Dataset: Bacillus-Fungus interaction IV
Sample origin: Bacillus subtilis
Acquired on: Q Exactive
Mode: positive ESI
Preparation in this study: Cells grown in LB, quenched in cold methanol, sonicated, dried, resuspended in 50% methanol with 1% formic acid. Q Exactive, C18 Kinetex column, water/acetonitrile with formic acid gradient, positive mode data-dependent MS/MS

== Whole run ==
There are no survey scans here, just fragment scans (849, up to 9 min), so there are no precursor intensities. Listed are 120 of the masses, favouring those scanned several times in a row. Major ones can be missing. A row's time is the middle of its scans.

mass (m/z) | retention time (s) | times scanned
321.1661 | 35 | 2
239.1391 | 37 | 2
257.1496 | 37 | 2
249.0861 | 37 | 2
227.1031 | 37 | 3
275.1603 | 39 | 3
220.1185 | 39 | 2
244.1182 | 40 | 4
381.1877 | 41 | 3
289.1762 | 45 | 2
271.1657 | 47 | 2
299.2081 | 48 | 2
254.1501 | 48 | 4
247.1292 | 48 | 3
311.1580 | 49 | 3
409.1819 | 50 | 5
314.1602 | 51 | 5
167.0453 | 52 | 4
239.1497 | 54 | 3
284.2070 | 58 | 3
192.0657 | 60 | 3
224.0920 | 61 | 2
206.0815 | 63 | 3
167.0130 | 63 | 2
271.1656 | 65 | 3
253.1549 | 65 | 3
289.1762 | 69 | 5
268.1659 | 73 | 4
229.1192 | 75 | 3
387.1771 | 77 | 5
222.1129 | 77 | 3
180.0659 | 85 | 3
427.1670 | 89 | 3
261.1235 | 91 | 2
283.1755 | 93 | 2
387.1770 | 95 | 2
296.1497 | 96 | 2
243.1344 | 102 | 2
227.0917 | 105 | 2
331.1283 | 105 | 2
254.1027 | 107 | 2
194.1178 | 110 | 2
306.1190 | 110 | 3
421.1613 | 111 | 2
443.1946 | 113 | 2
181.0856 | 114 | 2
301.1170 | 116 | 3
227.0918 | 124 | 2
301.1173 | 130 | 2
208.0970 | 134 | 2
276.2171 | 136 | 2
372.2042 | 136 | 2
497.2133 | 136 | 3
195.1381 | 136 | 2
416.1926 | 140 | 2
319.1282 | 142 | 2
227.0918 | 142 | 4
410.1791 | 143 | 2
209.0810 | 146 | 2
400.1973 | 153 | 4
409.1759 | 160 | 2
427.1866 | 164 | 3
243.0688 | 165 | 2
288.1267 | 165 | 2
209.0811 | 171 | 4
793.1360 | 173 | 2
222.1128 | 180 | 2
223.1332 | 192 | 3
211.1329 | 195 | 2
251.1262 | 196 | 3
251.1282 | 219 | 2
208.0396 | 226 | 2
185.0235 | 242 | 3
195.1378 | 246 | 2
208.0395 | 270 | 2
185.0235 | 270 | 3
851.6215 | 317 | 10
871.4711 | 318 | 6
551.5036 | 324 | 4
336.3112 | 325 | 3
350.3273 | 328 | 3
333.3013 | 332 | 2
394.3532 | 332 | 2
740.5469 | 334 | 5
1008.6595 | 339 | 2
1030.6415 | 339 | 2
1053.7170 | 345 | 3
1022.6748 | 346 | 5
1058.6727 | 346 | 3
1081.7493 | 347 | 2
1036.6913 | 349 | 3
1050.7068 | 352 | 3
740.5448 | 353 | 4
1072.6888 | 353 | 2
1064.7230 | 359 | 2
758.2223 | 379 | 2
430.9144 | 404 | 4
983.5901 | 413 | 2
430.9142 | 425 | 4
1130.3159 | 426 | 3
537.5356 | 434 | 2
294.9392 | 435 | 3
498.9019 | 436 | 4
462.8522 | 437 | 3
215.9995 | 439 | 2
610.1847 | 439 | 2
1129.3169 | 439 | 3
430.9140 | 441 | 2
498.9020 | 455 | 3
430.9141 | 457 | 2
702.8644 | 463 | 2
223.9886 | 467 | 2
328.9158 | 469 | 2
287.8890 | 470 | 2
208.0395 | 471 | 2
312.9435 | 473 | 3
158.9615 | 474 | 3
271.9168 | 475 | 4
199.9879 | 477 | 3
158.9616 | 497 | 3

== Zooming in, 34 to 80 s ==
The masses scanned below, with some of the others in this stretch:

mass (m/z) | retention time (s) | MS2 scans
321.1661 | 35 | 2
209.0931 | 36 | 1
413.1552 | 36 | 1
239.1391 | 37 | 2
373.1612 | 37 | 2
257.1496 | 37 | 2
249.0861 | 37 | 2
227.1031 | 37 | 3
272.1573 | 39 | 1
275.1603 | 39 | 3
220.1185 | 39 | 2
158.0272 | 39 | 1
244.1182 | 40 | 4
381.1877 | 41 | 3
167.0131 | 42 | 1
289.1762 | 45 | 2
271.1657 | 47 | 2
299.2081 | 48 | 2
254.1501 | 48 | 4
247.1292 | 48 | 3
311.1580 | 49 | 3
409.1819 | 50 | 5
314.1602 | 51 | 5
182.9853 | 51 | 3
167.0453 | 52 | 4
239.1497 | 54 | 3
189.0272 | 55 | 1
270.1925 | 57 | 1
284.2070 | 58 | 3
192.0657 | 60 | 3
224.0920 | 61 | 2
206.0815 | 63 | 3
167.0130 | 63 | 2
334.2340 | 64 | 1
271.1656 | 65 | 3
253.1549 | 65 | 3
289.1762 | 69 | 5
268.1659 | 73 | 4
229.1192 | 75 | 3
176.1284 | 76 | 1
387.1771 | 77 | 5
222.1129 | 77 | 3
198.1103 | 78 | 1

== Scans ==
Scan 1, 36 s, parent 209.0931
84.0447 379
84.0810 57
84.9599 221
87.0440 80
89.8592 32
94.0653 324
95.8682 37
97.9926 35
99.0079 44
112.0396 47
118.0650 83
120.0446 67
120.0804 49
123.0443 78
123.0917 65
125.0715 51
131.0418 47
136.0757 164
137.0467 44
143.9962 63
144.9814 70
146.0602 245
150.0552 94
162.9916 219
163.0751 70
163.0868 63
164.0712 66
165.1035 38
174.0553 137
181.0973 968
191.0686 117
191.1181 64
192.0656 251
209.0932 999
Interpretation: Likely Kynurenine, Nc1ccccc1C(=O)CC(N)C(=O)O (C10H12N2O3, [M+H]+).
Peak assignments:
- m/z 84.0447 C4H6NO+
- m/z 84.0810 C5H10N+
- m/z 87.0440 C4H7O2+
- m/z 94.0653 C6H8N+ (*c1ccccc1N)
- m/z 99.0079 C4H3O3+
- m/z 112.0396 C5H6NO2+
- m/z 118.0650 C8H8N+
- m/z 120.0446 C7H6NO+ (*C(=O)c1ccccc1N)
- m/z 120.0804 C8H10N+
- m/z 123.0443 C7H7O2+
- m/z 123.0917 C7H11N2+
- m/z 125.0715 C6H9N2O+
- m/z 136.0757 C8H10NO+ (*CC(=O)c1ccccc1N)
- m/z 146.0602 C9H8NO+
- m/z 150.0552 C8H8NO2+
- m/z 163.0868 C9H11N2O+
- m/z 164.0712 C9H10NO2+
- m/z 174.0553 C10H8NO2+
- m/z 181.0973 C9H13N2O2+
- m/z 192.0656 C10H10NO3+
- m/z 209.0932 precursor
Structure candidates for C10H12N2O3 [M+H]+, most likely first:
- Kynurenine, Nc1ccccc1C(=O)CC(N)C(=O)O: 82%
- something else: 18%

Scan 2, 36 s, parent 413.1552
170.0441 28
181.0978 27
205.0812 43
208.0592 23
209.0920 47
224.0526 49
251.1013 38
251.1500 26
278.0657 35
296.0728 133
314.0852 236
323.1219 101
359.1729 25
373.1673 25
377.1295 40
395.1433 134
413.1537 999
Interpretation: Mass differences fit C6H10O5 to 251.1013. No confident formula. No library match.

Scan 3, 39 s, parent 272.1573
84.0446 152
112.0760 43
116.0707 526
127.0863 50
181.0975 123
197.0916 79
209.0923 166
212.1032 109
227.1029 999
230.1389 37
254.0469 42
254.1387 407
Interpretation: Low-mass fragments fit 116.0707 C5H10NO2+. No confident formula. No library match.

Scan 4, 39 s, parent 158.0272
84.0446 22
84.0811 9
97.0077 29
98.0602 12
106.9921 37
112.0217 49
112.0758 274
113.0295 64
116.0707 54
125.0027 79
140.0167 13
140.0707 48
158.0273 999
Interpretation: Ion formula probably C6H8NO2S+.

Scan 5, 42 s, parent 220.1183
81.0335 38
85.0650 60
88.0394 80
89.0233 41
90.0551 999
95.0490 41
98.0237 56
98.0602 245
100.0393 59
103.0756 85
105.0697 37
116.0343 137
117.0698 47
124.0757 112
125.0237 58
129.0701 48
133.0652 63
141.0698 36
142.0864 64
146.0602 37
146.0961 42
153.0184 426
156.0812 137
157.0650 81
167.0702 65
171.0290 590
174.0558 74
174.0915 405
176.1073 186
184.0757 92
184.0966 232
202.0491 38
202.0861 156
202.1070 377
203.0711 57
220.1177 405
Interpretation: Likely pantothenic acid, CC(C)(CO)C(O)C(=O)NCCC(=O)O or a close isomer (C9H17NO5, [M+H]+).
Peak assignments:
- m/z 85.0650 C5H9O+
- m/z 88.0394 C3H6NO2+
- m/z 89.0233 C3H5O3+
- m/z 90.0551 C3H8NO2+
- m/z 95.0490 C6H7O+
- m/z 98.0237 C4H4NO2+
- m/z 98.0602 C5H8NO+
- m/z 100.0393 C4H6NO2+
- m/z 103.0756 C5H11O2+
- m/z 116.0343 C4H6NO3+
- m/z 124.0757 C7H10NO+
- m/z 125.0237 C6H5O3+
- m/z 142.0864 C7H12NO2+
- m/z 167.0702 C9H11O3+
- m/z 184.0966 C9H14NO3+
- m/z 202.1070 C9H16NO4+
- m/z 220.1177 precursor
Structure candidates for C9H17NO5 [M+H]+, most likely first:
- pantothenic acid, CC(C)(CO)C(O)C(=O)NCCC(=O)O: 49%
- 3-[(2,5-dihydroxy-4-methylpentanoyl)amino]propanoic acid, CC(CO)CC(O)C(=O)NCCC(=O)O: 3%
- something else: 48%

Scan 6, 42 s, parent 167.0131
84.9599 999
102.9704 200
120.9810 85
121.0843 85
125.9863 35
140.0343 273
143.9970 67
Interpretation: Reads as calcium adduct ion (CaC5H7N2O2+).

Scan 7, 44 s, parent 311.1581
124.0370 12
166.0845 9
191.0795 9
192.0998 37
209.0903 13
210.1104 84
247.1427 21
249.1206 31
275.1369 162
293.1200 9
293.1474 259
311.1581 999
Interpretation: Ion formula probably C13H24N2NaO5+.
Peak assignments:
- m/z 124.0370 C4H7NNaO2+
- m/z 192.0998 C9H15NNaO2+
- m/z 209.0903 C8H14N2NaO3+
- m/z 210.1104 C9H17NNaO3+
- m/z 247.1427 C12H20N2NaO2+
- m/z 249.1206 C11H18N2NaO3+
- m/z 293.1474 C13H22N2NaO4+
- m/z 311.1581 precursor

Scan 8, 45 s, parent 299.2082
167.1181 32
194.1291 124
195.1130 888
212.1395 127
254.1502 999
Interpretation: Ion formula probably C14H27N4O3+.
Peak assignments:
- m/z 194.1291 C10H16N3O+
- m/z 195.1130 C10H15N2O2+
- m/z 212.1395 C10H18N3O2+
- m/z 254.1502 C12H20N3O3+

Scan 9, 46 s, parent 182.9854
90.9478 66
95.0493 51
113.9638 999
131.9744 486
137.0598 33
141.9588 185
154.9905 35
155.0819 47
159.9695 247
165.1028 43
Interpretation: Reads as inorganic or metal-containing ion.

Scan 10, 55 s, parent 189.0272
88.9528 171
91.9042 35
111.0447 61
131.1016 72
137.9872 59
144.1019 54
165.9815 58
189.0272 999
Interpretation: Composition C7H6N2NaO3+; not identified further. This ion alone may not settle the call.

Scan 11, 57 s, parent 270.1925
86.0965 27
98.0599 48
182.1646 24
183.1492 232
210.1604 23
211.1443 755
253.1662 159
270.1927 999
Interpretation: Tentatively cyclo(L-Leu-Arg), CC(C)CC1NC(=O)C(CCCNC(=N)N)NC1=O or a related isomer (C12H23N5O2, [M+H]+). Class: Carboxylic acids and derivatives.
Peak assignments:
- m/z 98.0599 C5H8NO+
- m/z 183.1492 C10H19N2O+
- m/z 211.1443 C11H19N2O2+
- m/z 253.1662 C12H21N4O2+
- m/z 270.1927 precursor
Structure candidates for C12H23N5O2 [M+H]+, most likely first:
- cyclo(L-Leu-Arg), CC(C)CC1NC(=O)C(CCCNC(=N)N)NC1=O: 36%
- CCC(C)C1NC(=O)C(CCCNC(=N)N)NC1=O (in silico): 8%
- something else: 56%

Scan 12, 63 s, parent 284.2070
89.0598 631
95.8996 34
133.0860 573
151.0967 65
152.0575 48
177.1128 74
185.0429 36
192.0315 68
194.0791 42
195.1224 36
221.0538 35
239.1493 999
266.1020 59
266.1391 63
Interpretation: Tentatively 3,6,9,12,15-Pentaoxaheptadecan-1-ol, CCOCCOCCOCCOCCOCCO (C12H26O6, [M+NH4]+).
Peak assignments:
- m/z 89.0598 C4H9O2+
- m/z 133.0860 C6H13O3+
- m/z 151.0967 C6H15O4+
- m/z 239.1493 C10H23O6+
Structure candidates for C12H26O6 [M+NH4]+, most likely first:
- 3,6,9,12,15-Pentaoxaheptadecan-1-ol, CCOCCOCCOCCOCCOCCO: 53%
- something else: 47%

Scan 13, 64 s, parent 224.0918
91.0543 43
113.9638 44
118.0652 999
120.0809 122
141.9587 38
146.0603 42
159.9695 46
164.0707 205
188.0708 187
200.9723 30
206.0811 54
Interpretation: Likely 2-acetamido-3-hydroxy-3-phenylpropanoic acid, CC(=O)NC(C(=O)O)C(O)c1ccccc1 (C11H13NO4, [M+H]+).
Peak assignments:
- m/z 91.0543 C7H7+ benzyl/tropylium
- m/z 118.0652 C8H8N+
- m/z 120.0809 C8H10N+ phenylalanine immonium
- m/z 146.0603 C9H8NO+
- m/z 164.0707 C9H10NO2+
- m/z 188.0708 C11H10NO2+
- m/z 206.0811 C11H12NO3+
Structure candidates for C11H13NO4 [M+H]+, most likely first:
- 2-acetamido-3-hydroxy-3-phenylpropanoic acid, CC(=O)NC(C(=O)O)C(O)c1ccccc1: 74%
- acetyl (2S)-2-amino-3-hydroxy-3-phenylpropanoate, CC(=O)OC(=O)C(N)C(O)c1ccccc1: 3%
- something else: 23%

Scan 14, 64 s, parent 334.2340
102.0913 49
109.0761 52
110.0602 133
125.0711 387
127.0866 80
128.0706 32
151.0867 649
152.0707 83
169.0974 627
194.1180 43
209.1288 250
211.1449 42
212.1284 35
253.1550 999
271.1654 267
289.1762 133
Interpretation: Mass differences fit C2H7N to 289.1762. Low-mass fragments fit 127.0866 C6H11N2O+, 125.0711 C6H9N2O+, 110.0602 C6H8NO+, 109.0761 C6H9N2+. Formula candidates: C15H32N3O5+, score 0.45. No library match.

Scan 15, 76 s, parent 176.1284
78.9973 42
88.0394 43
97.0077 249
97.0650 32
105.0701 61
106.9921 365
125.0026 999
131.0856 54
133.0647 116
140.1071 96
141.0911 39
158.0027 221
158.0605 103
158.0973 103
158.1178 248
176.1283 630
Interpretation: Ion C8H18NO3+, likely [M+H]+ of C8H17NO3; structure open. Much of the strong signal is not assigned to this ion.

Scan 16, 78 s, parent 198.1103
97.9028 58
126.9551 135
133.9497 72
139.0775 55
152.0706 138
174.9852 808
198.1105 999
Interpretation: Elutes with scan 15, and the two masses fit one molecule, C8H17NO3, as [M+H]+ there and [M+Na]+ here. The ion is then C8H17NNaO3+.

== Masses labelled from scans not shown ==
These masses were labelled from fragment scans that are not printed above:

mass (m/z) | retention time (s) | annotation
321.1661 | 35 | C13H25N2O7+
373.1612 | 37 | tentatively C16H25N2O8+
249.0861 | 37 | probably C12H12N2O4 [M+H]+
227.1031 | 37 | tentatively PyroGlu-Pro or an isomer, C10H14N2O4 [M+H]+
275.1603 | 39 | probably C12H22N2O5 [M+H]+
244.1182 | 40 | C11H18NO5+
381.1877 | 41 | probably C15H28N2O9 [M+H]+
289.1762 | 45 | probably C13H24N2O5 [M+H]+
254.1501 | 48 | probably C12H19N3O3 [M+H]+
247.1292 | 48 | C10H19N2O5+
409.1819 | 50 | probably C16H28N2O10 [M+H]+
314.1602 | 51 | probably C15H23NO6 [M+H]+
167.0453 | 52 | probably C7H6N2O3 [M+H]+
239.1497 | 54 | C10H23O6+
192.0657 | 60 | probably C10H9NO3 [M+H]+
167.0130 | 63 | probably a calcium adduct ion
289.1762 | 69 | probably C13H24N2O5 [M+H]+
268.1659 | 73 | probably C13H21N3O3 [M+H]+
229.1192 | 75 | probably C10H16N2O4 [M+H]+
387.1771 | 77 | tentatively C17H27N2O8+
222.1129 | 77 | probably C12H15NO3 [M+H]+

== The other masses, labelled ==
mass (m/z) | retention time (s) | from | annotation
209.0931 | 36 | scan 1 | likely Kynurenine, C10H12N2O3 [M+H]+
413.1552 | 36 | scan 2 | unknown
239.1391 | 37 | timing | probably [M+H-2H2O]+ of the molecule that gives 275.1603 (C12H22N2O5)
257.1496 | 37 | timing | probably [M+H-H2O]+ of the molecule that gives 275.1603 (C12H22N2O5)
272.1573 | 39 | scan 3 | unknown
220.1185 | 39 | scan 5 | likely pantothenic acid or an isomer, C9H17NO5 [M+H]+
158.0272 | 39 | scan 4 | tentatively C6H8NO2S+
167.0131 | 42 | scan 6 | probably a calcium adduct ion
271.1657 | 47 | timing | probably [M+H-H2O]+ of the molecule that gives 289.1762 (C13H24N2O5)
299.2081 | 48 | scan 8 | tentatively C14H27N4O3+
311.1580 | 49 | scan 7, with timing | probably [M+Na]+ of the molecule that gives 289.1762 (C13H24N2O5)
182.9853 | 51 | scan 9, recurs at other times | probably an inorganic or metal-containing ion (perhaps background, or a peak's tail)
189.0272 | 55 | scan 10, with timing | probably [M+Na]+ of the molecule that gives 167.0453 (C7H6N2O3)
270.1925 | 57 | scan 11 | tentatively cyclo(L-Leu-Arg) or an isomer, C12H23N5O2 [M+H]+
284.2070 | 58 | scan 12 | tentatively 3,6,9,12,15-Pentaoxaheptadecan-1-ol, C12H26O6 [M+NH4]+, usually a lab contaminant
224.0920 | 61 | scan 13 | likely 2-acetamido-3-hydroxy-3-phenylpropanoic acid, C11H13NO4 [M+H]+
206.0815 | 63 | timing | probably [M+H-H2O]+ of the molecule that gives 224.0920 (likely 2-acetamido-3-hydroxy-3-phenylpropanoic acid)
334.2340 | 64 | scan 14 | unknown
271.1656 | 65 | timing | probably [M+H-H2O]+ of the molecule that gives 289.1762 (C13H24N2O5)
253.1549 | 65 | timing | probably [M+H-2H2O]+ of the molecule that gives 289.1762 (C13H24N2O5)
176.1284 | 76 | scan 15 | probably C8H17NO3 [M+H]+ (the spectrum may be mixed)
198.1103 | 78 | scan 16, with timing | probably [M+Na]+ of the molecule that gives 176.1284 (C8H17NO3)

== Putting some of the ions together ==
- At 39 s, 3 masses probably come from one molecule, C12H22N2O5: 275.1603 [M+H]+, 257.1496 [M+H-H2O]+ and 239.1391 [M+H-2H2O]+.
- At 45 s, 3 masses probably come from one molecule, C13H24N2O5: 289.1762 [M+H]+, 311.1580 [M+Na]+ and 271.1657 [M+H-H2O]+.
- At 52 s, 2 masses probably come from one molecule, C7H6N2O3: 167.0453 [M+H]+ and 189.0272 [M+Na]+.
- At 61 s, 2 masses probably come from one molecule, likely 2-acetamido-3-hydroxy-3-phenylpropanoic acid (C11H13NO4): 224.0920 [M+H]+ and 206.0815 [M+H-H2O]+.
- At 69 s, 3 masses probably come from one molecule, C13H24N2O5: 289.1762 [M+H]+, 271.1656 [M+H-H2O]+ and 253.1549 [M+H-2H2O]+.
- At 76 s, 2 masses probably come from one molecule, C8H17NO3: 176.1284 [M+H]+ and 198.1103 [M+Na]+.